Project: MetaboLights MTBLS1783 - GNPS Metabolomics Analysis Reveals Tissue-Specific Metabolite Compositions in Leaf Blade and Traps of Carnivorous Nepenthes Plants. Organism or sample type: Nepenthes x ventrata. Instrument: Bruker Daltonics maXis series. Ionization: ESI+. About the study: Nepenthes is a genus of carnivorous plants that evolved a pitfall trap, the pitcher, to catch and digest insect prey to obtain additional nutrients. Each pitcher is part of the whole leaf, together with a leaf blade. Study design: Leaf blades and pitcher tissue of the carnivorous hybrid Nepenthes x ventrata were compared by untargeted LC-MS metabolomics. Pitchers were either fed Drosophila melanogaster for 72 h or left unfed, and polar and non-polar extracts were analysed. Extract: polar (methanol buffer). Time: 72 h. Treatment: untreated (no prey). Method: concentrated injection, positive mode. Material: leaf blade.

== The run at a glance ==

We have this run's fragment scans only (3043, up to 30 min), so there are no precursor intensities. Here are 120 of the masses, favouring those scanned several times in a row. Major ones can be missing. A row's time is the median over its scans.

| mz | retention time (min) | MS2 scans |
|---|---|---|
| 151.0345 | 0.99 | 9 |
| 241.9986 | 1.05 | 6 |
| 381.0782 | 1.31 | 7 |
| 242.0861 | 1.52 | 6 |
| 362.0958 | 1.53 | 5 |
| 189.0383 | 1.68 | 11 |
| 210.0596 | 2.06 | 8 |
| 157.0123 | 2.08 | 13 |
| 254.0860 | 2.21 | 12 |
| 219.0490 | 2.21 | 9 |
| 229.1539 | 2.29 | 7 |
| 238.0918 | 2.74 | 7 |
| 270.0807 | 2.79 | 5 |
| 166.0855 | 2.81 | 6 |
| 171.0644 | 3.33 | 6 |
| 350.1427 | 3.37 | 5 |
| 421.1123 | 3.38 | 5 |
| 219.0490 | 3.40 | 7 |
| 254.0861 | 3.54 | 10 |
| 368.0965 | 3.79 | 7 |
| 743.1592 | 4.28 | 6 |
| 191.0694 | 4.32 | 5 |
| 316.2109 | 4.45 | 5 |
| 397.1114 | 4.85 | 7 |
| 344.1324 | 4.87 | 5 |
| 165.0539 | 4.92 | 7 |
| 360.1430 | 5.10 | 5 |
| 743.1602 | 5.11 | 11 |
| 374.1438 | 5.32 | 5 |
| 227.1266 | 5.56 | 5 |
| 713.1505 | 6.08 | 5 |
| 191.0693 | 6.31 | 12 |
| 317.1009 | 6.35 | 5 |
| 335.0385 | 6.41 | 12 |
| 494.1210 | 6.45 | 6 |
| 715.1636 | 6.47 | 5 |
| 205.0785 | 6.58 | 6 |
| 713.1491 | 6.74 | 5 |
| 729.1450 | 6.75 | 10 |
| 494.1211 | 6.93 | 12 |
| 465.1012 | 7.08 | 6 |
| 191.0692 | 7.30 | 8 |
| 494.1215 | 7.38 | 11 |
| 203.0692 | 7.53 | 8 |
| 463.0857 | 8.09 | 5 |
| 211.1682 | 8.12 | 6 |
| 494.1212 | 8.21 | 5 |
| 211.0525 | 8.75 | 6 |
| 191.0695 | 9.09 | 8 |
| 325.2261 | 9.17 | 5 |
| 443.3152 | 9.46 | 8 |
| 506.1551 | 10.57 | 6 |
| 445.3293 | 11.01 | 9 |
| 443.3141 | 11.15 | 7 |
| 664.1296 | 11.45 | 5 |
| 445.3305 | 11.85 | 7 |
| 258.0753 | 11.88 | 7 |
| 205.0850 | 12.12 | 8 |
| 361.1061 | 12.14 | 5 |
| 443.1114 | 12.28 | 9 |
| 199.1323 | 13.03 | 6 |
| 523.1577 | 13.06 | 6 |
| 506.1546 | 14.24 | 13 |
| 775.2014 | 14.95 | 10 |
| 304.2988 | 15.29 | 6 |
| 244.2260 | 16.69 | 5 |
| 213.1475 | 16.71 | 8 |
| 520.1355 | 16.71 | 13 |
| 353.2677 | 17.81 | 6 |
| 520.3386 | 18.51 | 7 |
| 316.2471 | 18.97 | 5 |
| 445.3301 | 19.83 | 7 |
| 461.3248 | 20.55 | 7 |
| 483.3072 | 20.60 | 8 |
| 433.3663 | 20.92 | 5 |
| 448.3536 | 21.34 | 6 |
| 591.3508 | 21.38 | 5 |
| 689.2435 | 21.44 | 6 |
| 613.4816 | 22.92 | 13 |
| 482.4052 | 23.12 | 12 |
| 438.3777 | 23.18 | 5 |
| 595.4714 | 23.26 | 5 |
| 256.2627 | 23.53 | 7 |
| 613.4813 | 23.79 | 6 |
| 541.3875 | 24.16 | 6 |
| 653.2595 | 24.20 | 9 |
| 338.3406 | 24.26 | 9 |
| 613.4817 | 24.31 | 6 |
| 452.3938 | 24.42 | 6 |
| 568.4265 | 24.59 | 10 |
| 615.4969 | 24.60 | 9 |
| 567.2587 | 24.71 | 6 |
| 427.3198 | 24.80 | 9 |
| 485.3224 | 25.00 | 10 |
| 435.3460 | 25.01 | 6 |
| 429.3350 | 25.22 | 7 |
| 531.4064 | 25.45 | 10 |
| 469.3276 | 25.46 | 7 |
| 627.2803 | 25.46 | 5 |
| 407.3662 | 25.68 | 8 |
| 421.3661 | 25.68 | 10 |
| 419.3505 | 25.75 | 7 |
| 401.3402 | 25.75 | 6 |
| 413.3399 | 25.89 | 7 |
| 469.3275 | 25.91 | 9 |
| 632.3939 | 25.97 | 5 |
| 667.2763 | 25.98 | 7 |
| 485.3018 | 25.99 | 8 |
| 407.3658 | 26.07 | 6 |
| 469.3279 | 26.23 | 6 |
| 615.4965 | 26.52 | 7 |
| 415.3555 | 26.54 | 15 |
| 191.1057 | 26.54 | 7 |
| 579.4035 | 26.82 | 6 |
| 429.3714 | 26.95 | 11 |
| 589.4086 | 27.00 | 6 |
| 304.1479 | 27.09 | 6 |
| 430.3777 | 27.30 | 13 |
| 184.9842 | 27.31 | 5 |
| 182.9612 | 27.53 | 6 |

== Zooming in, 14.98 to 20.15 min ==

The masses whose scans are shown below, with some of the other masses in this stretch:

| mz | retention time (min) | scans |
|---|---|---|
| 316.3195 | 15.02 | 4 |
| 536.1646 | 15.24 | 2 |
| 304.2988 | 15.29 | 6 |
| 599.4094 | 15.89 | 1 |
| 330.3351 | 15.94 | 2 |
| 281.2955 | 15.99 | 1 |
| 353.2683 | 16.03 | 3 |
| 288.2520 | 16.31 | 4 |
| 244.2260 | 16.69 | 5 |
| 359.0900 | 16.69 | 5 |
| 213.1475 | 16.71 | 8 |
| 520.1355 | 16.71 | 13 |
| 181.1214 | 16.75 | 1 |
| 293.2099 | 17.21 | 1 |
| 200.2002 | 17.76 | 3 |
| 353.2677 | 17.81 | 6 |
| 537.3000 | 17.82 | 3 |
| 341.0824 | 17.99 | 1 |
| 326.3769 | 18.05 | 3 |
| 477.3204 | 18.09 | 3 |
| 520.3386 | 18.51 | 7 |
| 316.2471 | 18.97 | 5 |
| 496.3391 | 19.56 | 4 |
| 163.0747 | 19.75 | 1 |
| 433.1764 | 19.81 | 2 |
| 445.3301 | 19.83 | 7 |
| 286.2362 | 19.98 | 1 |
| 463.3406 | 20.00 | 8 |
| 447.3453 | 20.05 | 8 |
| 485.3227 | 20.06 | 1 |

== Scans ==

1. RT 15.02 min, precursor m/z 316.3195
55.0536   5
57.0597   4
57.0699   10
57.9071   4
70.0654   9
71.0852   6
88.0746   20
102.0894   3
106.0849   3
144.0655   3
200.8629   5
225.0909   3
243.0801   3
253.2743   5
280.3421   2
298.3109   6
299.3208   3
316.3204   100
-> Ion C19H42NO2+, likely [M+H]+ of C19H41NO2; structure open. (p = 0.94).
Peaks: 316.3204 C19H42NO2+ precursor; 106.0849 C4H12NO2+; 88.0746 C4H10NO+; 71.0852 C5H11+; 70.0654 C4H8N+; 57.0699 C4H9+; 55.0536 C4H7+
Ranked candidates: 2-[2-hydroxyethyl(pentadecyl)amino]ethanol, CCCCCCCCCCCCCCCN(CCO)CCO as [M+H]+: 0.44; FA 19:0, CCCCCCCCCCCCCCCCCCC(=O)O as [M+NH4]+: 0.10; Methyl stearate, CCCCCCCCCCCCCCCCCC(=O)OC as [M+NH4]+: 0.08; none of these: 0.38

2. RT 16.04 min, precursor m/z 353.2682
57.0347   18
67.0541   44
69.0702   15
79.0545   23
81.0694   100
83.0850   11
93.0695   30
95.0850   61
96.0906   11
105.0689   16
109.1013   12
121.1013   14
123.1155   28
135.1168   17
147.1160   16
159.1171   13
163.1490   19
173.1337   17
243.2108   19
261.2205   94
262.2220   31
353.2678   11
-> Lipid MG 18:3 (C21H36O4, [M+H]+); chains and positions are not fixed. (p = 0.91).
Peaks: 353.2678 C21H37O4+ precursor; 261.2205 C18H29O+ loss of C3H8O3; 243.2108 C18H27+; 159.1171 C12H15+; 147.1160 C11H15+; 135.1168 C10H15+; 123.1155 C9H15+; 121.1013 C9H13+; 109.1013 C8H13+; 105.0689 C8H9+; 95.0850 C7H11+; 93.0695 C7H9+; 83.0850 C6H11+; 81.0694 C6H9+; 79.0545 C6H7+; 69.0702 C5H9+; 67.0541 C5H7+

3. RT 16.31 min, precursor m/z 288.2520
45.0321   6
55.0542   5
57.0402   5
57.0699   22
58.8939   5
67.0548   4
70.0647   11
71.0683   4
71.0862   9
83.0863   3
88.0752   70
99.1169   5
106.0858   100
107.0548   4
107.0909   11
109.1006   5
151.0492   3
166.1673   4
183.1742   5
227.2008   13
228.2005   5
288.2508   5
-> [M+H]+ of C16H33NO3. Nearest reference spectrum Lauryl diethanolamide, CCCCCCCCCCCC(=O)N(CCO)CCO; the fit is partial, so an isomer is as likely. The spectrum does not place double bonds or branches.
Peaks: 288.2508 C16H34NO3+ precursor; 109.1006 C8H13+; 106.0858 C4H12NO2+; 88.0752 C4H10NO+; 71.0862 C5H11+; 70.0647 C4H8N+; 67.0548 C5H7+; 57.0699 C4H9+; 55.0542 C4H7+

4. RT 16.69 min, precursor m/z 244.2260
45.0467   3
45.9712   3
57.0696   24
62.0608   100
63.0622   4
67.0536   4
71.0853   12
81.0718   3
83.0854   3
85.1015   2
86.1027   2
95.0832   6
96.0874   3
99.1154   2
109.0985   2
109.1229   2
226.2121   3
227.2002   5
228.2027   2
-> Putatively N-lauroylethanolamine (C14H29NO2, [M+H]+): CCCCCCCCCCCC(=O)NCCO In shorthand, NAE 12:0. Branching and double-bond position are not determined by this spectrum.
Peaks: 227.2002 C14H27O2+ loss of NH3; 71.0853 C5H11+; 67.0536 C5H7+; 62.0608 C2H8NO+; 57.0696 C4H9+

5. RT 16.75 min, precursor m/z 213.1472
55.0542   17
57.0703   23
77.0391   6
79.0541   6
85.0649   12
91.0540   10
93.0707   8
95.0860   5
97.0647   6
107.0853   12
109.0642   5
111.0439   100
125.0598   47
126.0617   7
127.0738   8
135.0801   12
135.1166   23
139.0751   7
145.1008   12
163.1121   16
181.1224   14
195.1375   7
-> Composition C12H21O3+; not identified further. (p = 1.00).
Peaks: 195.1375 C12H19O2+ loss of H2O; 181.1224 C11H17O2+ loss of CH4O; 145.1008 C11H13+; 139.0751 C8H11O2+ loss of C4H10O; 135.1166 C10H15+ loss of C2H6O3; 135.0801 C9H11O+; 125.0598 C7H9O2+ loss of C5H12O; 111.0439 C6H7O2+; 109.0642 C7H9O+; 107.0853 C8H11+; 97.0647 C6H9O+; 95.0860 C7H11+; 91.0540 C7H7+; 85.0649 C5H9O+; 79.0541 C6H7+; 77.0391 C6H5+; 57.0703 C4H9+; 55.0542 C4H7+

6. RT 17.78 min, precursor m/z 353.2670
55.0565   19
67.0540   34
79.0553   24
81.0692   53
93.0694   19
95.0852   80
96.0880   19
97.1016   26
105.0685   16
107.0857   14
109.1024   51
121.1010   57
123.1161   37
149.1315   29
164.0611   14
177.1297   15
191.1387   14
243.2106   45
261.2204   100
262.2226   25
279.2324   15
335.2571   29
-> Composition C21H37O4+; not identified further. (p = 1.00).
Peaks: 335.2571 C21H35O3+ loss of H2O; 261.2204 C18H29O+ loss of C3H8O3; 243.2106 C18H27+; 149.1315 C11H17+; 123.1161 C9H15+; 121.1010 C9H13+; 107.0857 C8H11+; 105.0685 C8H9+; 97.1016 C7H13+; 95.0852 C7H11+; 93.0694 C7H9+; 81.0692 C6H9+; 67.0540 C5H7+

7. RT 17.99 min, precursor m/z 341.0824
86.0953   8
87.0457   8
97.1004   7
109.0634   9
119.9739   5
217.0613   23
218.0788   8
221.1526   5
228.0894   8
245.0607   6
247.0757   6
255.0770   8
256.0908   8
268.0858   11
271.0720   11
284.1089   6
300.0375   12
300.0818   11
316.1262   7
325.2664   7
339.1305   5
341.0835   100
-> Fragments with one fitting formula: 97.1004 C7H13+, 86.0953 C5H12N+. Often a marker: 86.0953 (leucine or isoleucine immonium); isomers are possible. No formula scored well. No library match.

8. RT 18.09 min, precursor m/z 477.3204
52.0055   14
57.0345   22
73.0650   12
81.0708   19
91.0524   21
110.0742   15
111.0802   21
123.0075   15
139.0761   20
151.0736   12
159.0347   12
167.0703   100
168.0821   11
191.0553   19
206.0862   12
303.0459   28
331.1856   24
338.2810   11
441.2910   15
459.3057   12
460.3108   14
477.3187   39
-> Tentative composition C28H45O6+.

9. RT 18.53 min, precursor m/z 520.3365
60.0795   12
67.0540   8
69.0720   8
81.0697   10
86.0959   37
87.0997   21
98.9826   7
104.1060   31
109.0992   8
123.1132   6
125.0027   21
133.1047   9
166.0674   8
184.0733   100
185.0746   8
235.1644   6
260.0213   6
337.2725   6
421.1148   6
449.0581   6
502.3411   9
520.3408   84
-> lysophosphatidylcholine; LPC 18:2; C26H50NO7P; [M+H]+.
Peaks: 520.3408 C26H51NO7P+ precursor; 337.2725 C21H37O3+; 184.0733 C5H15NO4P+; 104.1060 C5H14NO+; 86.0959 C5H12N+; 81.0697 C6H9+; 67.0540 C5H7+; 60.0795 C3H10N+

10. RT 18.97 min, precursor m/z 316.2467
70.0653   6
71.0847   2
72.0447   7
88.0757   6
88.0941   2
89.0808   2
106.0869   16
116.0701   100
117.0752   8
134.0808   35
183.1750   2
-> Composition C17H34NO4+; not identified further. (p = 1.00). Class: Fatty Acyls.
Peaks: 134.0808 C5H12NO3+; 116.0701 C5H10NO2+; 88.0757 C4H10NO+; 72.0447 C3H6NO+; 70.0653 C4H8N+

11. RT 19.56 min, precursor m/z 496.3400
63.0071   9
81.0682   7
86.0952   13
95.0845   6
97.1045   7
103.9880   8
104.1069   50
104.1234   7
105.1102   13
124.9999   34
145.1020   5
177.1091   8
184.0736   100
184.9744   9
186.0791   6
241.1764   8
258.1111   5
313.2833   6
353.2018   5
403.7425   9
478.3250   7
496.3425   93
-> lysophosphatidylcholine; LPC 16:0; C24H50NO7P; [M+H]+.
Peaks: 496.3425 C24H51NO7P+ precursor; 478.3250 C24H49NO6P+ loss of H2O; 124.9999 C2H6O4P+; 104.1069 C5H14NO+; 95.0845 C7H11+; 86.0952 C5H12N+; 63.0071 CH3O3+

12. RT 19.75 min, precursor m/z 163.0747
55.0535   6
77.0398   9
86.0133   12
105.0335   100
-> Ion C10H11O2+, likely [M+H]+ of C10H10O2; structure open. (p = 0.86).
Peaks: 105.0335 C7H5O+ loss of C3H6O; 55.0535 C4H7+
Ranked candidates for C10H10O2 [M+H]+: Benzoylacetone, CC(=O)CC(=O)c1ccccc1: 0.36; [6-(2-methoxyethenyl)cyclohexa-2,4-dien-1-ylidene]methanone, COC=CC1C=CC=CC1=C=O: 0.21; 1-(7-methoxycyclohepta-1,3,4,6-tetraen-1-yl)ethanone, COC1=CC=C=CC=C1C(C)=O: 0.11; Allyl benzoate, C=CCOC(=O)c1ccccc1: 0.08; none of these: 0.24

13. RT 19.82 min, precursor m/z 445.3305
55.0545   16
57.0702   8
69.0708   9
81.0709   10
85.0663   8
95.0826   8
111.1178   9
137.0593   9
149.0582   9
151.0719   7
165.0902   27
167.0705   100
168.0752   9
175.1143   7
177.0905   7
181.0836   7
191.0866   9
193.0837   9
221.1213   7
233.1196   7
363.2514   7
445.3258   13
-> Tentative composition C28H45O4+. (p = 0.59).
Peaks: 445.3258 C28H45O4+ precursor; 363.2514 C22H35O4+ loss of C6H10; 177.0905 C11H13O2+; 167.0705 C9H11O3+; 165.0902 C10H13O2+; 149.0582 C9H9O2+; 137.0593 C8H9O2+; 57.0702 C4H9+; 55.0545 C4H7+

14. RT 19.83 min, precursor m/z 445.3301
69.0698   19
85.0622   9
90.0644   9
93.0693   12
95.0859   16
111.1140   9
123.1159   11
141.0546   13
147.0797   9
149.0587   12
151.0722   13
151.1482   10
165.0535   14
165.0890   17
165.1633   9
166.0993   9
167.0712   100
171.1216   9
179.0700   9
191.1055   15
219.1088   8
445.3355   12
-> Tentative composition C28H45O4+.

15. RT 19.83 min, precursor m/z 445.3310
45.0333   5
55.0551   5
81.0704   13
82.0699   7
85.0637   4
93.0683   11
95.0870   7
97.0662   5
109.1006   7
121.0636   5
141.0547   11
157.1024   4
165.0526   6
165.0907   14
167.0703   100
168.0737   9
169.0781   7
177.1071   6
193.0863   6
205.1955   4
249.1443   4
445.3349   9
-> Composition C28H45O4+; not identified further. A better scan would help confirm this. (p = 0.94).
Peaks: 167.0703 C9H11O3+; 165.0907 C10H13O2+; 141.0547 C7H9O3+; 121.0636 C8H9O+; 109.1006 C8H13+; 85.0637 C5H9O+; 81.0704 C6H9+; 45.0333 C2H5O+

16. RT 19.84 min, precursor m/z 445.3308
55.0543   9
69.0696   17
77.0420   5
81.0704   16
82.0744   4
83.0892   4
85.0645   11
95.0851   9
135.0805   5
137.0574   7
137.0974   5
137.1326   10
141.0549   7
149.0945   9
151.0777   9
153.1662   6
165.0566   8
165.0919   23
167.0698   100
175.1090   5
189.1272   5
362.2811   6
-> Composition C28H45O4+; not identified further. A better scan would help confirm this. (p = 0.91).
Peaks: 189.1272 C13H17O+; 167.0698 C9H11O3+; 149.0945 C10H13O+; 141.0549 C7H9O3+; 137.1326 C10H17+; 135.0805 C9H11O+; 95.0851 C7H11+; 85.0645 C5H9O+; 81.0704 C6H9+; 69.0696 C5H9+; 55.0543 C4H7+

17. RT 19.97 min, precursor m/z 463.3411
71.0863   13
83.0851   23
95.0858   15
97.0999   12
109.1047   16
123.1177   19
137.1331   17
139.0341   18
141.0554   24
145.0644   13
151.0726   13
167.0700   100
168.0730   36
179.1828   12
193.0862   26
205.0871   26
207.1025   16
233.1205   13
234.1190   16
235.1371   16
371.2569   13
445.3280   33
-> Tentative composition C28H47O5+.

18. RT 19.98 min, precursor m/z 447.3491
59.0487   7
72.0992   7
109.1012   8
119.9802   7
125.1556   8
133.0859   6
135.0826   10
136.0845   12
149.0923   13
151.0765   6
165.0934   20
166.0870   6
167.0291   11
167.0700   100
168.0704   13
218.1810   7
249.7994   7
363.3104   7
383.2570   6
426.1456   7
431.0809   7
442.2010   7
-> Fragments with one fitting formula: 133.0859 C6H13O3+, 109.1012 C8H13+, 59.0487 C3H7O+. Tentative formulas, best first: C25H51O4S+, score 0.12. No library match.

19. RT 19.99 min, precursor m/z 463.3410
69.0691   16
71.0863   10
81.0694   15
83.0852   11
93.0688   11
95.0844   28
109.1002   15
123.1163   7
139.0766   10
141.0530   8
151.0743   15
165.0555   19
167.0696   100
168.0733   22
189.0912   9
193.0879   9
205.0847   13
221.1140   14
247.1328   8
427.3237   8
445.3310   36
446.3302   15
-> Composition C28H47O5+; not identified further. A better scan would help confirm this. (p = 0.95).
Peaks: 445.3310 C28H45O4+ loss of H2O; 247.1328 C15H19O3+; 205.0847 C12H13O3+; 189.0912 C12H13O2+; 167.0696 C9H11O3+; 151.0743 C9H11O2+; 123.1163 C9H15+; 109.1002 C8H13+; 95.0844 C7H11+; 93.0688 C7H9+; 83.0852 C6H11+; 81.0694 C6H9+; 69.0691 C5H9+

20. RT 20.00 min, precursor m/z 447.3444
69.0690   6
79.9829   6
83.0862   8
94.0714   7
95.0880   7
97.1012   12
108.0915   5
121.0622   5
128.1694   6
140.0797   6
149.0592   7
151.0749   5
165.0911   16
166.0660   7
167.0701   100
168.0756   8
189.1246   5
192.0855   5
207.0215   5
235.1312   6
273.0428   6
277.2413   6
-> Tentative composition C28H47O4+. (p = 0.59).
Peaks: 235.1312 C14H19O3+; 167.0701 C9H11O3+; 165.0911 C10H13O2+; 151.0749 C9H11O2+; 149.0592 C9H9O2+; 97.1012 C7H13+; 69.0690 C5H9+

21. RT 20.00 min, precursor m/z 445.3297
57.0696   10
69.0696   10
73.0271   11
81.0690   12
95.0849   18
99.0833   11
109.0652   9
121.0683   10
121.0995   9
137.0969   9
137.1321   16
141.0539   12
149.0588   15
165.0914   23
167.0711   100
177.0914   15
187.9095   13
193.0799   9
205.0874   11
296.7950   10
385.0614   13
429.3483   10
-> Tentative composition C28H45O4+.

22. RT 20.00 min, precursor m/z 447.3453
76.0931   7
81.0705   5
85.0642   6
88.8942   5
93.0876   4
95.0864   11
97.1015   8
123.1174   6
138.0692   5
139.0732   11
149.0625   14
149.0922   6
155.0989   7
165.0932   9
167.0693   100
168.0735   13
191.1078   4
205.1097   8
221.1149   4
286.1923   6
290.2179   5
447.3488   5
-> Tentative composition C28H47O4+. (p = 0.89).
Peaks: 447.3488 C28H47O4+ precursor; 167.0693 C9H11O3+; 97.1015 C7H13+; 85.0642 C5H9O+; 81.0705 C6H9+

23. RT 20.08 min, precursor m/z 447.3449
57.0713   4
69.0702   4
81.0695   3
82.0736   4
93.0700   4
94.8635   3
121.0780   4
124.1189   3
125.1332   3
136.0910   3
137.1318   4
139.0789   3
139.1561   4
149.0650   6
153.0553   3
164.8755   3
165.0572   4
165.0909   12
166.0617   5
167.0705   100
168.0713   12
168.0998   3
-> Tentative composition C28H47O4+. (p = 0.89).
Peaks: 167.0705 C9H11O3+; 165.0909 C10H13O2+; 137.1318 C10H17+; 69.0702 C5H9+

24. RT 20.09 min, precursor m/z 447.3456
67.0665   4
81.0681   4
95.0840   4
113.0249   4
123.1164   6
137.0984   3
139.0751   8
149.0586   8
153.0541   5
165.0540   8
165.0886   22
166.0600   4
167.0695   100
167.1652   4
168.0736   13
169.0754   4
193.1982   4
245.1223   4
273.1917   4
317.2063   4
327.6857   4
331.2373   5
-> Tentative composition C28H47O4+. (p = 0.59).
Peaks: 167.0695 C9H11O3+; 165.0540 C9H9O3+; 153.0541 C8H9O3+; 149.0586 C9H9O2+; 139.0751 C8H11O2+; 123.1164 C9H15+

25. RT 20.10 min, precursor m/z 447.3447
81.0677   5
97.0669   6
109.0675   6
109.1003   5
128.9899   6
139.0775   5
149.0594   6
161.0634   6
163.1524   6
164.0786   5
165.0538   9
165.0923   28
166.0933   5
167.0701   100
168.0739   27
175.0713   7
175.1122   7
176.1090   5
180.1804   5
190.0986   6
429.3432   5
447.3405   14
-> Tentative composition C28H47O4+. (p = 0.83).
Peaks: 447.3405 C28H47O4+ precursor; 167.0701 C9H11O3+; 165.0538 C9H9O3+; 149.0594 C9H9O2+; 109.1003 C8H13+

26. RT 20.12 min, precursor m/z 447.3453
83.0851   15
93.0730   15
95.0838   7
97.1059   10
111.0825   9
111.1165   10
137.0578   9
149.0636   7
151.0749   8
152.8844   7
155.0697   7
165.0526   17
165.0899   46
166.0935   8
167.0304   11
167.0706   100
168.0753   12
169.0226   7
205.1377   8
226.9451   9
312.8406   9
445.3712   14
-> Tentative composition C28H47O4+.

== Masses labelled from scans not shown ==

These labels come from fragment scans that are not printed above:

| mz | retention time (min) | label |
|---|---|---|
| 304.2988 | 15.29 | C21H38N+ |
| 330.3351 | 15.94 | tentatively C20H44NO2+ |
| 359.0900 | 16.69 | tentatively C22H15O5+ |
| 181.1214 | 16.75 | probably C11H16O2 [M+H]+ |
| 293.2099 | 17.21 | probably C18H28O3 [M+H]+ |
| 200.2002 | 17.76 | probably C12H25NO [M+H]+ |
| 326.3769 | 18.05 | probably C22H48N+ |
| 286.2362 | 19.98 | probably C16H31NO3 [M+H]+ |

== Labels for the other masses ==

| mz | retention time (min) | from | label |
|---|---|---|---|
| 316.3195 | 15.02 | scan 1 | probably C19H41NO2 [M+H]+ |
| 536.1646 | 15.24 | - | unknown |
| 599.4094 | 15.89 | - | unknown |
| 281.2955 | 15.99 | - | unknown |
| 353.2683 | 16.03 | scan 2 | MG 18:3, C21H36O4 [M+H]+ |
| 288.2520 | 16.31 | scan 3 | tentatively Lauryl diethanolamide or an isomer, C16H33NO3 [M+H]+, usually a lab contaminant |
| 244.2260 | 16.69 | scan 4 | putatively N-lauroylethanolamine or an isomer, C14H29NO2 [M+H]+ |
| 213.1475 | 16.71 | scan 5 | C12H21O3+ |
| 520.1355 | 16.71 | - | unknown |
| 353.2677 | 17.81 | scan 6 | C21H37O4+ |
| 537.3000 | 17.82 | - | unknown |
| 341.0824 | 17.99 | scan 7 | unknown |
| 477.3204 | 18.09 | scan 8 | tentatively C28H45O6+ |
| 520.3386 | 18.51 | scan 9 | LPC 18:2, C26H50NO7P [M+H]+ |
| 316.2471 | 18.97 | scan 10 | C17H34NO4+ |
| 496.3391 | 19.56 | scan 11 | LPC 16:0, C24H50NO7P [M+H]+ |
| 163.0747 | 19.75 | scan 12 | probably C10H10O2 [M+H]+ |
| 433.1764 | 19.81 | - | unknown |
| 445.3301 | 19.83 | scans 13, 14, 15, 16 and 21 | tentatively C28H45O4+ |
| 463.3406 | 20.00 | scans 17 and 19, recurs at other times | tentatively C28H47O5+ (perhaps background, or a peak's tail) |
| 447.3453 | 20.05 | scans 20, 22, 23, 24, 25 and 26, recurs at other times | tentatively C28H47O4+ (perhaps background, or a peak's tail) |
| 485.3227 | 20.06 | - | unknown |